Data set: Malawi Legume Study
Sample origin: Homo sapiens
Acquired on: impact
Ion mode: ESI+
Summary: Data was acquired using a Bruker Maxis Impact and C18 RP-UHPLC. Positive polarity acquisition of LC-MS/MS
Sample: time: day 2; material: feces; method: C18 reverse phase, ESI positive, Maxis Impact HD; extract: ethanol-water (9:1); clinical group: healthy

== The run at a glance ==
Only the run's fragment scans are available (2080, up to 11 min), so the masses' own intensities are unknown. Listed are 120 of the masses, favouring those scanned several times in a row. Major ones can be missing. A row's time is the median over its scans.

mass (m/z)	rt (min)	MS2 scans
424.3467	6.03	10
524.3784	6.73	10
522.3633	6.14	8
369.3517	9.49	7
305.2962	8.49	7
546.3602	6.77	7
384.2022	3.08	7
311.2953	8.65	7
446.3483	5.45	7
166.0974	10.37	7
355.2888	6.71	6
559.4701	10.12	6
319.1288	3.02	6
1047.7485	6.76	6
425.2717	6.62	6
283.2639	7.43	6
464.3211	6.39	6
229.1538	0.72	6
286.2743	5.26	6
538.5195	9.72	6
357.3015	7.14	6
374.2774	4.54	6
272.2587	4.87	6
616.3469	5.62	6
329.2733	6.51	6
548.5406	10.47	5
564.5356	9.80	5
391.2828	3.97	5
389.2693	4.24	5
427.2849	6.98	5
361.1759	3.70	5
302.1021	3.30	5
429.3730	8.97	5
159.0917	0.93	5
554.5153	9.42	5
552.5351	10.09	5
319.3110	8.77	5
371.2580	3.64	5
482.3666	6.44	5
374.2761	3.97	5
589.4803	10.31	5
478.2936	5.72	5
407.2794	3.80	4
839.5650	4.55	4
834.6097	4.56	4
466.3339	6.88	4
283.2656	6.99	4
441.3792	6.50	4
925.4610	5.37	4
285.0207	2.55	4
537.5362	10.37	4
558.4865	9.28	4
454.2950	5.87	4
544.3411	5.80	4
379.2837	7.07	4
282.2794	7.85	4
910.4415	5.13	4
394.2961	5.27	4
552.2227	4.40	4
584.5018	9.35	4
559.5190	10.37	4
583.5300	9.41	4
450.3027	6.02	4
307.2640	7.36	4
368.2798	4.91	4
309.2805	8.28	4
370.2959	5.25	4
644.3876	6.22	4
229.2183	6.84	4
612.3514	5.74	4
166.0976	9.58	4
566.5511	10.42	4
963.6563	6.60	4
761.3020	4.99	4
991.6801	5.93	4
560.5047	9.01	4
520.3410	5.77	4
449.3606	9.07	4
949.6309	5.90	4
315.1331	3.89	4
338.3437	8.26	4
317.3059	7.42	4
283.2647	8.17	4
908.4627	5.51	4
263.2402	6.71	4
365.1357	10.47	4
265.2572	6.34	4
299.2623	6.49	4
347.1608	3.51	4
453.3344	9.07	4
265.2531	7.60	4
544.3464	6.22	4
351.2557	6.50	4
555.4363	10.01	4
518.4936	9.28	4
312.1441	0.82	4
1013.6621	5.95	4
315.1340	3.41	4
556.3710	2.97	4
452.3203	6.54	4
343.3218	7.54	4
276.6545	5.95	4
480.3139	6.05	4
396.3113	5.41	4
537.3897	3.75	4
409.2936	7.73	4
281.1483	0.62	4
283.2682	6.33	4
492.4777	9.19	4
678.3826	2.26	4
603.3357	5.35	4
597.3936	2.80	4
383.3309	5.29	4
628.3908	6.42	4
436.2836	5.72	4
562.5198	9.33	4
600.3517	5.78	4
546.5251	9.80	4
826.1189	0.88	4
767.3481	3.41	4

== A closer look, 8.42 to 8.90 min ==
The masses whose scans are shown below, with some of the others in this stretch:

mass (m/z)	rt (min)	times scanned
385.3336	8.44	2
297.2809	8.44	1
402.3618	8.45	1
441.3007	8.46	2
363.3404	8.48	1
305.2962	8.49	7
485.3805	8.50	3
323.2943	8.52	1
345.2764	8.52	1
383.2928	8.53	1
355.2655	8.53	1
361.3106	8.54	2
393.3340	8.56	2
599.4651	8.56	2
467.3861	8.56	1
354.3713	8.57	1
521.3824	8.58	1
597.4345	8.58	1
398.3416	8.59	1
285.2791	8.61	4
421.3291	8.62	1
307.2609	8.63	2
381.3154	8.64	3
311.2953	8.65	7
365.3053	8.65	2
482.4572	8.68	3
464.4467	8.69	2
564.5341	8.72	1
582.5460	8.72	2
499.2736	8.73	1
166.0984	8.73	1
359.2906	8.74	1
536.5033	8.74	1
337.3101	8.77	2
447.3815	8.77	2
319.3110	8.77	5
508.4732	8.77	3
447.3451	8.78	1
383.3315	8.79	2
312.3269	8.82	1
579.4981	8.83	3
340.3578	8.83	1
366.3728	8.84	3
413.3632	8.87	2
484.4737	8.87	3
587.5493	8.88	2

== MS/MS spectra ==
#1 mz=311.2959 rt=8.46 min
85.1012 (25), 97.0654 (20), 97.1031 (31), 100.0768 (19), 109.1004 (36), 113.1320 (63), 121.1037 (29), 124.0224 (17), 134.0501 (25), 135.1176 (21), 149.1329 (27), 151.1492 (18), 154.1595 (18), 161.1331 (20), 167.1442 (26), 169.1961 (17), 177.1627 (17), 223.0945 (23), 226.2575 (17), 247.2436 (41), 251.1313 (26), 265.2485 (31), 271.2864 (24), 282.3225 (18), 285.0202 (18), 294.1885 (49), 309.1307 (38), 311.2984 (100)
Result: Likely formula C20H38O2 ([M+H]+, ion C20H39O2+).

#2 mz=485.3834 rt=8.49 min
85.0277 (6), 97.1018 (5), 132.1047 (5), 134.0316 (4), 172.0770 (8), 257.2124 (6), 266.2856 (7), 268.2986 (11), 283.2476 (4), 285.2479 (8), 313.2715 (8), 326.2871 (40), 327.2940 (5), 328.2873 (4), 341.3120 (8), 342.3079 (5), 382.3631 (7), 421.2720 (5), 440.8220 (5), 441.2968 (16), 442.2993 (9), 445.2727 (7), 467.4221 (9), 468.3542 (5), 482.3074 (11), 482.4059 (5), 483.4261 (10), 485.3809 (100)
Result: Precursor loses NH3 to 468.3542. By mass alone: 97.1018 C7H13+.

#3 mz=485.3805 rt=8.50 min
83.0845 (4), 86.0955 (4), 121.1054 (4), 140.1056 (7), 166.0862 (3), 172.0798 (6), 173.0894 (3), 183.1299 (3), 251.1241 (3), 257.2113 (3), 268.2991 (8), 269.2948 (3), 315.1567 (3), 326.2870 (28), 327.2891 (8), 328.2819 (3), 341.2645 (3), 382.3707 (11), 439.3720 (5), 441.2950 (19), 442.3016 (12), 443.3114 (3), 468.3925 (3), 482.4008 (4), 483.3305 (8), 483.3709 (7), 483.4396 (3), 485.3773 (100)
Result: Precursor loses CH2O2 to 439.3720. By mass alone: 86.0955 C5H12N+, 83.0845 C6H11+.

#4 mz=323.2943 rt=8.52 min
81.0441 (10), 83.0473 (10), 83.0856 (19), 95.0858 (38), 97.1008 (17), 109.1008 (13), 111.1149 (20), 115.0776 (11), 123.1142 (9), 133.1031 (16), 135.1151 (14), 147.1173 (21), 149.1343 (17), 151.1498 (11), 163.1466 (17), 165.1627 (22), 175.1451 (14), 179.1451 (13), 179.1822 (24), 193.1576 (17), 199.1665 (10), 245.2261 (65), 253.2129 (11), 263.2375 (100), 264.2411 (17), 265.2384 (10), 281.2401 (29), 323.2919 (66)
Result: Probably FA 18:2 ester of propanol, C21H38O2, as [M+H]+. Confidence 0.76.

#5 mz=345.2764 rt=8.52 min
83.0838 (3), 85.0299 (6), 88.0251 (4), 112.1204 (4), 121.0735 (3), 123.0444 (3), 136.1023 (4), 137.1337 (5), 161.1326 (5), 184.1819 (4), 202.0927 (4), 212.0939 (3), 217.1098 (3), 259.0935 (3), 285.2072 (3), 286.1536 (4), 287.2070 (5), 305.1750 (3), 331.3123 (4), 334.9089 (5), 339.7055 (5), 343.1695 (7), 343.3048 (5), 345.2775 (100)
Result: Appears at about the same time as scan 4, and the two masses fit one molecule, C21H38O2, as [M+H]+ there and [M+Na]+ here. That would make the ion C21H38NaO2+.

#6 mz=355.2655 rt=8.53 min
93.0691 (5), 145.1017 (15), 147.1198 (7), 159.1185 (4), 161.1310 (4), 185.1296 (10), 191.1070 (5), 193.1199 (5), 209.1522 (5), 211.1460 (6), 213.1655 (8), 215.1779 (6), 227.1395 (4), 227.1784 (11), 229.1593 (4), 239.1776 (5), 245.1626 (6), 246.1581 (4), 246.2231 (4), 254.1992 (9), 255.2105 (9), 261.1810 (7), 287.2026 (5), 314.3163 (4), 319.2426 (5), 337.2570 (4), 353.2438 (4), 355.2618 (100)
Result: Ion formula probably C24H35O2+. Confidence 0.78.

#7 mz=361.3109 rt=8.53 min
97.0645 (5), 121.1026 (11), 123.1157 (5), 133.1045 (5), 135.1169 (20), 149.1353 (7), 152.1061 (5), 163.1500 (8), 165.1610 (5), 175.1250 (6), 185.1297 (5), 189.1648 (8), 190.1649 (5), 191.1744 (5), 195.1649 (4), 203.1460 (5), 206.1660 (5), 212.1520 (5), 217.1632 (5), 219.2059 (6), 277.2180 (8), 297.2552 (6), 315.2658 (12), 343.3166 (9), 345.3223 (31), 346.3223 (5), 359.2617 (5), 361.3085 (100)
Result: Precursor loses C2H6O to 315.2658. By mass alone: 121.1026 C9H13+.

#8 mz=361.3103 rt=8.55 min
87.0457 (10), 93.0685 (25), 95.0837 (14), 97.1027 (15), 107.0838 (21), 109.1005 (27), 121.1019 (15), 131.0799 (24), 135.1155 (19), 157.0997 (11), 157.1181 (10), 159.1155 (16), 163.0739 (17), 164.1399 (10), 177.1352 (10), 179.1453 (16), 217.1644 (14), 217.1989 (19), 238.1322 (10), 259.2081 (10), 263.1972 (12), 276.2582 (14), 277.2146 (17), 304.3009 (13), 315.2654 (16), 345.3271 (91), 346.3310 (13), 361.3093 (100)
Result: Precursor loses C2H6O to 315.2654. By mass alone: 131.0799 C5H11N2O2+, 121.1019 C9H13+, 97.1027 C7H13+, 87.0457 C4H7O2+.

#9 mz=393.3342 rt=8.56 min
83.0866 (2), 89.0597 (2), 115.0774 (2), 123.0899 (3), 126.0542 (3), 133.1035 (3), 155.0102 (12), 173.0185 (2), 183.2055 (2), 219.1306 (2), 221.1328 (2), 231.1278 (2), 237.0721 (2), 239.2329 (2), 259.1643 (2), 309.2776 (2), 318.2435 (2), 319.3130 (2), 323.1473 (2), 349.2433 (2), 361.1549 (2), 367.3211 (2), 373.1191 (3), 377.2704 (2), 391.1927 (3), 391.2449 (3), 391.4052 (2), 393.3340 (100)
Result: By mass alone: 89.0597 C4H9O2+, 83.0866 C6H11+.

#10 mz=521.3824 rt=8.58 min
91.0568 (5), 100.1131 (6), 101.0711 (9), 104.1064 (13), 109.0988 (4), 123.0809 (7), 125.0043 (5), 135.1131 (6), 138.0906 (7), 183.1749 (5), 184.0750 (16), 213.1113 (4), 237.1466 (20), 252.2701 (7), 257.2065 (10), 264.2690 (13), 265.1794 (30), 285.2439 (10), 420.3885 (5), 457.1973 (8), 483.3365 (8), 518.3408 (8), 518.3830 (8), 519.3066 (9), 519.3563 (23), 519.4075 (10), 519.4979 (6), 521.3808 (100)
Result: By mass alone: 104.1064 C5H14NO+, 101.0711 C4H9N2O+, 100.1131 C6H14N+. Commonly read as 104.1064 (choline), though other structures fit.

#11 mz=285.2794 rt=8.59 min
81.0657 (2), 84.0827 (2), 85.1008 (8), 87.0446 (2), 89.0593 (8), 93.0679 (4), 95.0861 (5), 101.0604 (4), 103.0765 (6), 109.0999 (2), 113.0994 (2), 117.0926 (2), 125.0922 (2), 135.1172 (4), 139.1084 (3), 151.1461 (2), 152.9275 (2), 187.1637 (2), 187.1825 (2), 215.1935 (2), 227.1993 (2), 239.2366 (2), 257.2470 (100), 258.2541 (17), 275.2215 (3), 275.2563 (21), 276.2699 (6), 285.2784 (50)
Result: [M+H]+ of C18H36O2; a weak lead is ethyl hexadecanoate, CCCCCCCCCCCCCCCC(=O)OCC or something close to it. Confidence 0.70.

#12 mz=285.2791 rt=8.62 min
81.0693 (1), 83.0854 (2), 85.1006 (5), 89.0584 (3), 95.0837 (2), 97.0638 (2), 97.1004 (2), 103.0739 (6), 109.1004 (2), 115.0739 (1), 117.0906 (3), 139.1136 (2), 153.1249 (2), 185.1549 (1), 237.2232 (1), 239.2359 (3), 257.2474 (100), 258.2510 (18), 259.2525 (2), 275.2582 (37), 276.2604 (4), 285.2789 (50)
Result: [M+H]+ of C18H36O2; probably ethyl hexadecanoate, CCCCCCCCCCCCCCCC(=O)OCC or a near isomer. Confidence 0.73. Class: Fatty Acyls.

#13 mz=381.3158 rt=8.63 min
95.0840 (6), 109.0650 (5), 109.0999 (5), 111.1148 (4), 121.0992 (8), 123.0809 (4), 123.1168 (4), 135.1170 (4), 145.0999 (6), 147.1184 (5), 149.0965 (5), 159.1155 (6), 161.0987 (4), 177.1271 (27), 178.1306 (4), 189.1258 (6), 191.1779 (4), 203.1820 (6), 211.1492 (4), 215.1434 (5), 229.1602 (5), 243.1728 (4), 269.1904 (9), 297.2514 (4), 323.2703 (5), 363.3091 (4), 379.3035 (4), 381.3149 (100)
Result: Ion formula probably C27H41O+. Confidence 0.54.
Candidates for C27H40O [M+H]+, with the chance of each:
- CC(C)=CCCC(C)C1CCC2C3C=CC4=CC(=O)CCC4(C)C3CCC12C 21%
- CC(C)=CCCC(C)C1CCC2C3=CCC4=CC(=O)CCC4(C)C3CCC21C 7%
- C=C(C)CCCC(C)C1CCC2C3=CCC4=CC(=O)CCC4(C)C3CCC21C 6%
- none of these 66%

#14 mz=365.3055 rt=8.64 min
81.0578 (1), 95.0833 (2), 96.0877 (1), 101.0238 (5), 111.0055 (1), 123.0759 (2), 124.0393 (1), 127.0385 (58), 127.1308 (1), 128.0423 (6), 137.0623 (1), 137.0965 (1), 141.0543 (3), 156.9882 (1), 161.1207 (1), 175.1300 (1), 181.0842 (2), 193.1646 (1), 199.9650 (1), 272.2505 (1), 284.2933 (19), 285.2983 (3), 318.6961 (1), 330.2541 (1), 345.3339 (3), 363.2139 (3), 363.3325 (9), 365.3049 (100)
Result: Ion formula probably C23H41O3+. Confidence 0.73.
Candidates for C23H40O3 [M+H]+, with the chance of each:
- 4-hydroxy-6-(11-methylheptadecyl)-pyran-2-one, CCCCCCC(C)CCCCCCCCCCc1cc(O)cc(=O)o1 25%
- 4-hydroxy-5-methyl-6-heptadecylpyran-2-one, CCCCCCCCCCCCCCCCCc1oc(=O)cc(O)c1C 7%
- none of these 68%

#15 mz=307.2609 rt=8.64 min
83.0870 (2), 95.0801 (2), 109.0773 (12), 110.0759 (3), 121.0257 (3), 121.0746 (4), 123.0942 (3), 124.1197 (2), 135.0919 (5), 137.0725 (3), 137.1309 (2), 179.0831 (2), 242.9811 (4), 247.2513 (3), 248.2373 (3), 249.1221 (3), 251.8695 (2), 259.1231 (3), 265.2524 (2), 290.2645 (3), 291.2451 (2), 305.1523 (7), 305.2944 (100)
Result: Appears at about the same time as scan 12, and the two masses fit one molecule, C18H36O2, as [M+H]+ there and [M+Na]+ here. So this ion is probably C18H36NaO2+.

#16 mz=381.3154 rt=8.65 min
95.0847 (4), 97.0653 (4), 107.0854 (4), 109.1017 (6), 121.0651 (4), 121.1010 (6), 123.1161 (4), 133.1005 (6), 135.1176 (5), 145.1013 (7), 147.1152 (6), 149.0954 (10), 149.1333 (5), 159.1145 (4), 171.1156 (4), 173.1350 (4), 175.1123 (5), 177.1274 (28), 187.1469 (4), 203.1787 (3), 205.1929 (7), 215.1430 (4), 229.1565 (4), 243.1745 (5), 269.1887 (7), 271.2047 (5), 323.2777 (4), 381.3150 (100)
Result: [M+H]+ of C27H40O; best candidate, uncertain: CC(C)=CCCC(C)C1CCC2C3C=CC4=CC(=O)CCC4(C)C3CCC12C. Confidence 0.54. Class: Steroids and steroid derivatives.
Candidates for C27H40O [M+H]+, with the chance of each:
- CC(C)=CCCC(C)C1CCC2C3C=CC4=CC(=O)CCC4(C)C3CCC12C 54%
- none of these 46%

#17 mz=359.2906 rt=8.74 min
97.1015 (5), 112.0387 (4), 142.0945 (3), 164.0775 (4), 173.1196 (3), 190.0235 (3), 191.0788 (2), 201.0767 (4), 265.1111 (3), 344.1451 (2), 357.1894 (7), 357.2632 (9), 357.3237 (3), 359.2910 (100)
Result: Ion formula probably C22H40NaO2+. Another ion of the same compound would help confirm this.

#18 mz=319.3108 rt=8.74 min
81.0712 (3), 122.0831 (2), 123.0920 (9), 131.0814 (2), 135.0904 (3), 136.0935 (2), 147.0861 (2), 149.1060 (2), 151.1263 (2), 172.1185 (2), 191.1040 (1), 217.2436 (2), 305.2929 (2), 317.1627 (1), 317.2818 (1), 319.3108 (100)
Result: [M]+ of C21H39N2; a weak lead is N,N-dimethyl-1-tetradecylpyridin-1-ium-4-amine, CCCCCCCCCCCCCC[n+]1ccc(N(C)C)cc1 or something close to it. This scan alone may not settle the call. Confidence 0.67.

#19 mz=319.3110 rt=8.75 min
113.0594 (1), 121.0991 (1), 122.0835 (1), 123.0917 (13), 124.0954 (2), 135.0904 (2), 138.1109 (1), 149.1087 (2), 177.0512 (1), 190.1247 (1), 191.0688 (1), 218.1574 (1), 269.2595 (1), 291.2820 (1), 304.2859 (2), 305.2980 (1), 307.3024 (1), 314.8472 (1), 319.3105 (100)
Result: [M]+ of C21H39N2; a weak lead is N,N-dimethyl-1-tetradecylpyridin-1-ium-4-amine, CCCCCCCCCCCCCC[n+]1ccc(N(C)C)cc1 or something close to it. Confidence 0.70.

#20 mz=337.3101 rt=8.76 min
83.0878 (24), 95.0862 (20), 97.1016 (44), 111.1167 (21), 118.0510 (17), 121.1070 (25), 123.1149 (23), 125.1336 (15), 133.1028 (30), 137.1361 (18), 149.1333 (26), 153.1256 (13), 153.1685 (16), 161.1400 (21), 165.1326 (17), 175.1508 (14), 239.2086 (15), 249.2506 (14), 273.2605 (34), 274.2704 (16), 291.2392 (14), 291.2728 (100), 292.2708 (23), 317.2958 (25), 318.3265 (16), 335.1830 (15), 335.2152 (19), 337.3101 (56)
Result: Ion formula probably C22H41O2+.

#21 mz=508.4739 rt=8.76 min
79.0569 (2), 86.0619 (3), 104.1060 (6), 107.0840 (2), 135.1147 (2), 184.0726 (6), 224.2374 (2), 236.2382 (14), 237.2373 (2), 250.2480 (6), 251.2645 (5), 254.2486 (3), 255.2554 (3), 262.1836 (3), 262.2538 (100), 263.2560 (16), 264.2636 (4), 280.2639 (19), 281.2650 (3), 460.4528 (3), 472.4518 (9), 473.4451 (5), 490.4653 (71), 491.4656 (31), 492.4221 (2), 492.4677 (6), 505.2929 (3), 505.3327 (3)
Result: Tentatively the lipid Cer 32:2;O2 (C32H61NO3, [M+H]+). Confidence 0.64.

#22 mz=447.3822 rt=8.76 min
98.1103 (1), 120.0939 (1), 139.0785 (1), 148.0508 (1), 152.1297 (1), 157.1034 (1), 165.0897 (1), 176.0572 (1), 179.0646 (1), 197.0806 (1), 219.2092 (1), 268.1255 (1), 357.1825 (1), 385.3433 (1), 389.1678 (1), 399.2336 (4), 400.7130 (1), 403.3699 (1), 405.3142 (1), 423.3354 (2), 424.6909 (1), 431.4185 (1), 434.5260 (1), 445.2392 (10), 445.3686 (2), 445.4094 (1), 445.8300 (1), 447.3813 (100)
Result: Ion formula probably C29H51O3+. This scan alone may not settle the call.

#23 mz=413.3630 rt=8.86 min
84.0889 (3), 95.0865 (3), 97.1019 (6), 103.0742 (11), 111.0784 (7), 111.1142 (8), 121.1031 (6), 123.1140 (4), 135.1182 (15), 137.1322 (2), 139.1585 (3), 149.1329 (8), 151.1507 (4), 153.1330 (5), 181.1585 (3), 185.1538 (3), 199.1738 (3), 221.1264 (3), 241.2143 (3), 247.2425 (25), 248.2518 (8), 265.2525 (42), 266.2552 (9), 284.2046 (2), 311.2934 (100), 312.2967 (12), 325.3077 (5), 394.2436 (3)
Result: Likely formula C25H48O4 ([M+H]+, ion C25H49O4+). Confidence 0.95. Class: Fatty Acyls.

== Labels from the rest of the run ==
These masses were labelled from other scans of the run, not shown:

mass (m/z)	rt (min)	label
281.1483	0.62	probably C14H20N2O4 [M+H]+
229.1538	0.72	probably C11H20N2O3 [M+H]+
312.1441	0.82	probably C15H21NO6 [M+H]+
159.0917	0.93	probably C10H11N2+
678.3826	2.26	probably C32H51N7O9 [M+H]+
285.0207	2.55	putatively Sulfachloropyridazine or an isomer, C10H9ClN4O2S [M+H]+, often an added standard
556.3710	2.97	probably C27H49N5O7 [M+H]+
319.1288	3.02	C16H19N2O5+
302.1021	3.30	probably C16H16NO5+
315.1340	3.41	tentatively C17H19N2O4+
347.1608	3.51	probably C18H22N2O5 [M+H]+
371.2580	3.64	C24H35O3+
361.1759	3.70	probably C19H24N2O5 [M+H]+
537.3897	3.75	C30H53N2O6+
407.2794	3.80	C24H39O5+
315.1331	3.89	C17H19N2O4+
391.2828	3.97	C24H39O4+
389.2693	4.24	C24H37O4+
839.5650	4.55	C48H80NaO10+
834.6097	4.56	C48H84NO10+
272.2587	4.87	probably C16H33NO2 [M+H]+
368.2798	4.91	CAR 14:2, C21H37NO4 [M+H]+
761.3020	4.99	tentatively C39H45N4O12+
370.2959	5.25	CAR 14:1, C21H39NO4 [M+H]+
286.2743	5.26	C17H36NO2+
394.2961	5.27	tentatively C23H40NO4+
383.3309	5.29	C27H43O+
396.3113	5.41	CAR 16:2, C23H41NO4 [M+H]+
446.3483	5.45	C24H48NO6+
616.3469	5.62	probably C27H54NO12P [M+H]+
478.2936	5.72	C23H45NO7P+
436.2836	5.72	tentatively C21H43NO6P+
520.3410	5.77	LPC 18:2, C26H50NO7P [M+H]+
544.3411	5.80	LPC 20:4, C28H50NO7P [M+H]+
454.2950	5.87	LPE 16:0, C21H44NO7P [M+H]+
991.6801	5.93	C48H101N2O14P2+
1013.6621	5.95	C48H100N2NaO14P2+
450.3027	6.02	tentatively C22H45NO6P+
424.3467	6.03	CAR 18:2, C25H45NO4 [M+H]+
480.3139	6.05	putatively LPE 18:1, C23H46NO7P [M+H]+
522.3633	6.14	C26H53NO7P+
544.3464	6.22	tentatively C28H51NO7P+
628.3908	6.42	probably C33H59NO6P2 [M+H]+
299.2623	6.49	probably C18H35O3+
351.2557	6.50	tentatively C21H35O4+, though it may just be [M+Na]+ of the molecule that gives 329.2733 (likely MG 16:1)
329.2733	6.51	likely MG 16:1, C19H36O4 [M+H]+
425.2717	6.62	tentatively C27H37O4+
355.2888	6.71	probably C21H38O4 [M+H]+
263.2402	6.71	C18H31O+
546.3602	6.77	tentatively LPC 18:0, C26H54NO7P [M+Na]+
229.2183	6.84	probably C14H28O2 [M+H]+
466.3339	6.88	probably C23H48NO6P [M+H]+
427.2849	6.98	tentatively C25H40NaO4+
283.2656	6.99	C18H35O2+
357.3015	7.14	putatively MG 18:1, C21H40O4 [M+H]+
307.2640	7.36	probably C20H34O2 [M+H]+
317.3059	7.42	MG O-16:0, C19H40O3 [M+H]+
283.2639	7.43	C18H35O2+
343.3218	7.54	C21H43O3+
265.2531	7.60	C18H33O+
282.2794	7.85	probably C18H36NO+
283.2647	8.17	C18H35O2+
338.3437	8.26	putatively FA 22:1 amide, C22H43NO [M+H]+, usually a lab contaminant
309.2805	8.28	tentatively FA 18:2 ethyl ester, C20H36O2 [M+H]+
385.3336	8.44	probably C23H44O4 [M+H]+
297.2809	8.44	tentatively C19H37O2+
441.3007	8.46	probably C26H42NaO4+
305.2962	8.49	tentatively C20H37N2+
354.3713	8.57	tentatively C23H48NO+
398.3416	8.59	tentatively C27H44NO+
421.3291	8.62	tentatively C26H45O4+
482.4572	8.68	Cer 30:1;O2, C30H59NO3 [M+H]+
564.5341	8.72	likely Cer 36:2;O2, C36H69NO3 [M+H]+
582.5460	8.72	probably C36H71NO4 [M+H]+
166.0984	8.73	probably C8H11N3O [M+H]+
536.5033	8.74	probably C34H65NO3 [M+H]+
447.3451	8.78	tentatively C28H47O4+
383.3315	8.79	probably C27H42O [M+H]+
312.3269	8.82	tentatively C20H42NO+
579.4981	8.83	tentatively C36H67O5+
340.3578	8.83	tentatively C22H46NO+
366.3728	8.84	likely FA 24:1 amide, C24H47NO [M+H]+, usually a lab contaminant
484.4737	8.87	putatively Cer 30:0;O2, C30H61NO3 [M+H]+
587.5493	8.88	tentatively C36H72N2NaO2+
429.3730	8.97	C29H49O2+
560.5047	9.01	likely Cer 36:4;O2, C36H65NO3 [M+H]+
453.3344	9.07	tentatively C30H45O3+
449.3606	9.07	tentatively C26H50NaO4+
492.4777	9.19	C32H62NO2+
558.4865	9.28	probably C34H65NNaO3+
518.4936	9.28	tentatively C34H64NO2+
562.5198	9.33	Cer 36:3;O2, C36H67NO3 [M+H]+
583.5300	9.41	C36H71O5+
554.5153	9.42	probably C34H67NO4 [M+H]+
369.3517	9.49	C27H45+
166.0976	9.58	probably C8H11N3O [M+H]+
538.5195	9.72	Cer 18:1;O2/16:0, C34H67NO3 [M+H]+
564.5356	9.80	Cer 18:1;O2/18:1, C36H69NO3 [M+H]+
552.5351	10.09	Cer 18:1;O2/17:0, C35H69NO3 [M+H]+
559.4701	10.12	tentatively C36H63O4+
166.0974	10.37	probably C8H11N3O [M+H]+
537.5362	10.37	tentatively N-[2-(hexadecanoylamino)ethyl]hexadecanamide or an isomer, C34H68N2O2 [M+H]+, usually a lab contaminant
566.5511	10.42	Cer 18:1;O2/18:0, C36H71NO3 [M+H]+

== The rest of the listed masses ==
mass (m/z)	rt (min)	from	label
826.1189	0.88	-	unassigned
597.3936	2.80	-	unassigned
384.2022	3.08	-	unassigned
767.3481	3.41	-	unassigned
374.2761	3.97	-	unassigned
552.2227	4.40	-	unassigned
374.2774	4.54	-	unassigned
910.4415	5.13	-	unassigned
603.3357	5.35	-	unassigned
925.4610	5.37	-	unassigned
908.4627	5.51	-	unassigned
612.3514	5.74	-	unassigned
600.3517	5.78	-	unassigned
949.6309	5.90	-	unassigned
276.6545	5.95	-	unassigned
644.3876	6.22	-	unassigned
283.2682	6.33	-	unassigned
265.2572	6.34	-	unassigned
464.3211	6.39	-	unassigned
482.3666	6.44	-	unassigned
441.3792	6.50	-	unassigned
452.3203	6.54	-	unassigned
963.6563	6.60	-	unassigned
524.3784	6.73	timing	probably [M+H]+ of the molecule that gives 546.3602 (tentatively LPC 18:0)
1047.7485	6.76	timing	probably [2M+H]+ of the molecule that gives 546.3602 (tentatively LPC 18:0)
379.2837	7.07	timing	probably [M+Na]+ of the molecule that gives 357.3015 (putatively MG 18:1)
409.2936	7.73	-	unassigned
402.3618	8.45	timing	probably [M+NH4]+ of the molecule that gives 385.3336 (C23H44O4)
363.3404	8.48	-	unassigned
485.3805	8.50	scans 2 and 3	unassigned
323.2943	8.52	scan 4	likely FA 18:2 ester of propanol, C21H38O2 [M+H]+
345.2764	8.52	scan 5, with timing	probably [M+Na]+ of the molecule that gives 323.2943 (likely FA 18:2 ester of propanol)
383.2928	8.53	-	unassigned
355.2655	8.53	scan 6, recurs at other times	tentatively C24H35O2+ (perhaps background, or a peak's tail)
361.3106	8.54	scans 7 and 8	unassigned
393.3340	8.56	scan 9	unassigned
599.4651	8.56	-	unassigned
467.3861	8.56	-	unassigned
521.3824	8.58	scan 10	unassigned
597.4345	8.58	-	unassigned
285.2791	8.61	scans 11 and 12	likely ethyl hexadecanoate or an isomer, C18H36O2 [M+H]+
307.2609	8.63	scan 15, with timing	probably [M+Na]+ of the molecule that gives 285.2791 (likely ethyl hexadecanoate or an isomer)
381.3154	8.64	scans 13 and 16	tentatively CC(C)=CCCC(C)C1CCC2C3C=CC4=CC(=O)CCC4(C)C3CCC12C, C27H40O [M+H]+
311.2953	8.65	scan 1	probably C20H38O2 [M+H]+
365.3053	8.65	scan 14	tentatively C23H41O3+
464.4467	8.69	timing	probably [M+H-H2O]+ of the molecule that gives 482.4572 (Cer 30:1;O2)
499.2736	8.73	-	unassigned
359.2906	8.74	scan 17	tentatively C22H40NaO2+
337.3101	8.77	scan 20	tentatively C22H41O2+
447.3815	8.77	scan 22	tentatively C29H51O3+
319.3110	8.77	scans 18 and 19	tentatively N,N-dimethyl-1-tetradecylpyridin-1-ium-4-amine or an isomer, C21H39N2 [M]+, usually a lab contaminant
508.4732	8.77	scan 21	tentatively Cer 32:2;O2, C32H61NO3 [M+H]+
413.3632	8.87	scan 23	probably C25H48O4 [M+H]+
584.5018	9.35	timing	probably [M+Na]+ of the molecule that gives 562.5198 (Cer 36:3;O2)
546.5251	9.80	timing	probably [M+H-H2O]+ of the molecule that gives 564.5356 (Cer 18:1;O2/18:1)
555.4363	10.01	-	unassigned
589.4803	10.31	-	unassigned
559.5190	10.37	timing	probably [M+Na]+ of the molecule that gives 537.5362 (tentatively N-[2-(hexadecanoylamino)ethyl]hexadecanamide or an isomer), usually a lab contaminant
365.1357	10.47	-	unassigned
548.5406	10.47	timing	probably [M+H-H2O]+ of the molecule that gives 566.5511 (Cer 18:1;O2/18:0)

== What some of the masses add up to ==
- At 6.77 min, 3 masses probably come from one molecule, tentatively LPC 18:0 (C26H54NO7P): 546.3602 [M+Na]+, 524.3784 [M+H]+ and 1047.7485 [2M+H]+.
- At 7.14 min, 2 masses probably come from one molecule, putatively MG 18:1 (C21H40O4): 357.3015 [M+H]+ and 379.2837 [M+Na]+.
- At 8.44 min, 2 masses probably come from one molecule, C23H44O4: 385.3336 [M+H]+ and 402.3618 [M+NH4]+.
- At 8.52 min, 2 masses probably come from one molecule, likely FA 18:2 ester of propanol (C21H38O2): 323.2943 [M+H]+ and 345.2764 [M+Na]+.
- At 8.61 min, 2 masses probably come from one molecule, likely ethyl hexadecanoate or an isomer (C18H36O2): 285.2791 [M+H]+ and 307.2609 [M+Na]+.
- At 8.68 min, 2 masses probably come from one molecule, Cer 30:1;O2 (C30H59NO3): 482.4572 [M+H]+ and 464.4467 [M+H-H2O]+.
- At 9.33 min, 2 masses probably come from one molecule, Cer 36:3;O2 (C36H67NO3): 562.5198 [M+H]+ and 584.5018 [M+Na]+.
- At 9.80 min, 2 masses probably come from one molecule, Cer 18:1;O2/18:1 (C36H69NO3): 564.5356 [M+H]+ and 546.5251 [M+H-H2O]+.
- At 10.37 min, 2 masses probably come from one molecule, tentatively N-[2-(hexadecanoylamino)ethyl]hexadecanamide or an isomer (C34H68N2O2), usually a lab contaminant: 537.5362 [M+H]+ and 559.5190 [M+Na]+.
- At 10.42 min, 2 masses probably come from one molecule, Cer 18:1;O2/18:0 (C36H71NO3): 566.5511 [M+H]+ and 548.5406 [M+H-H2O]+.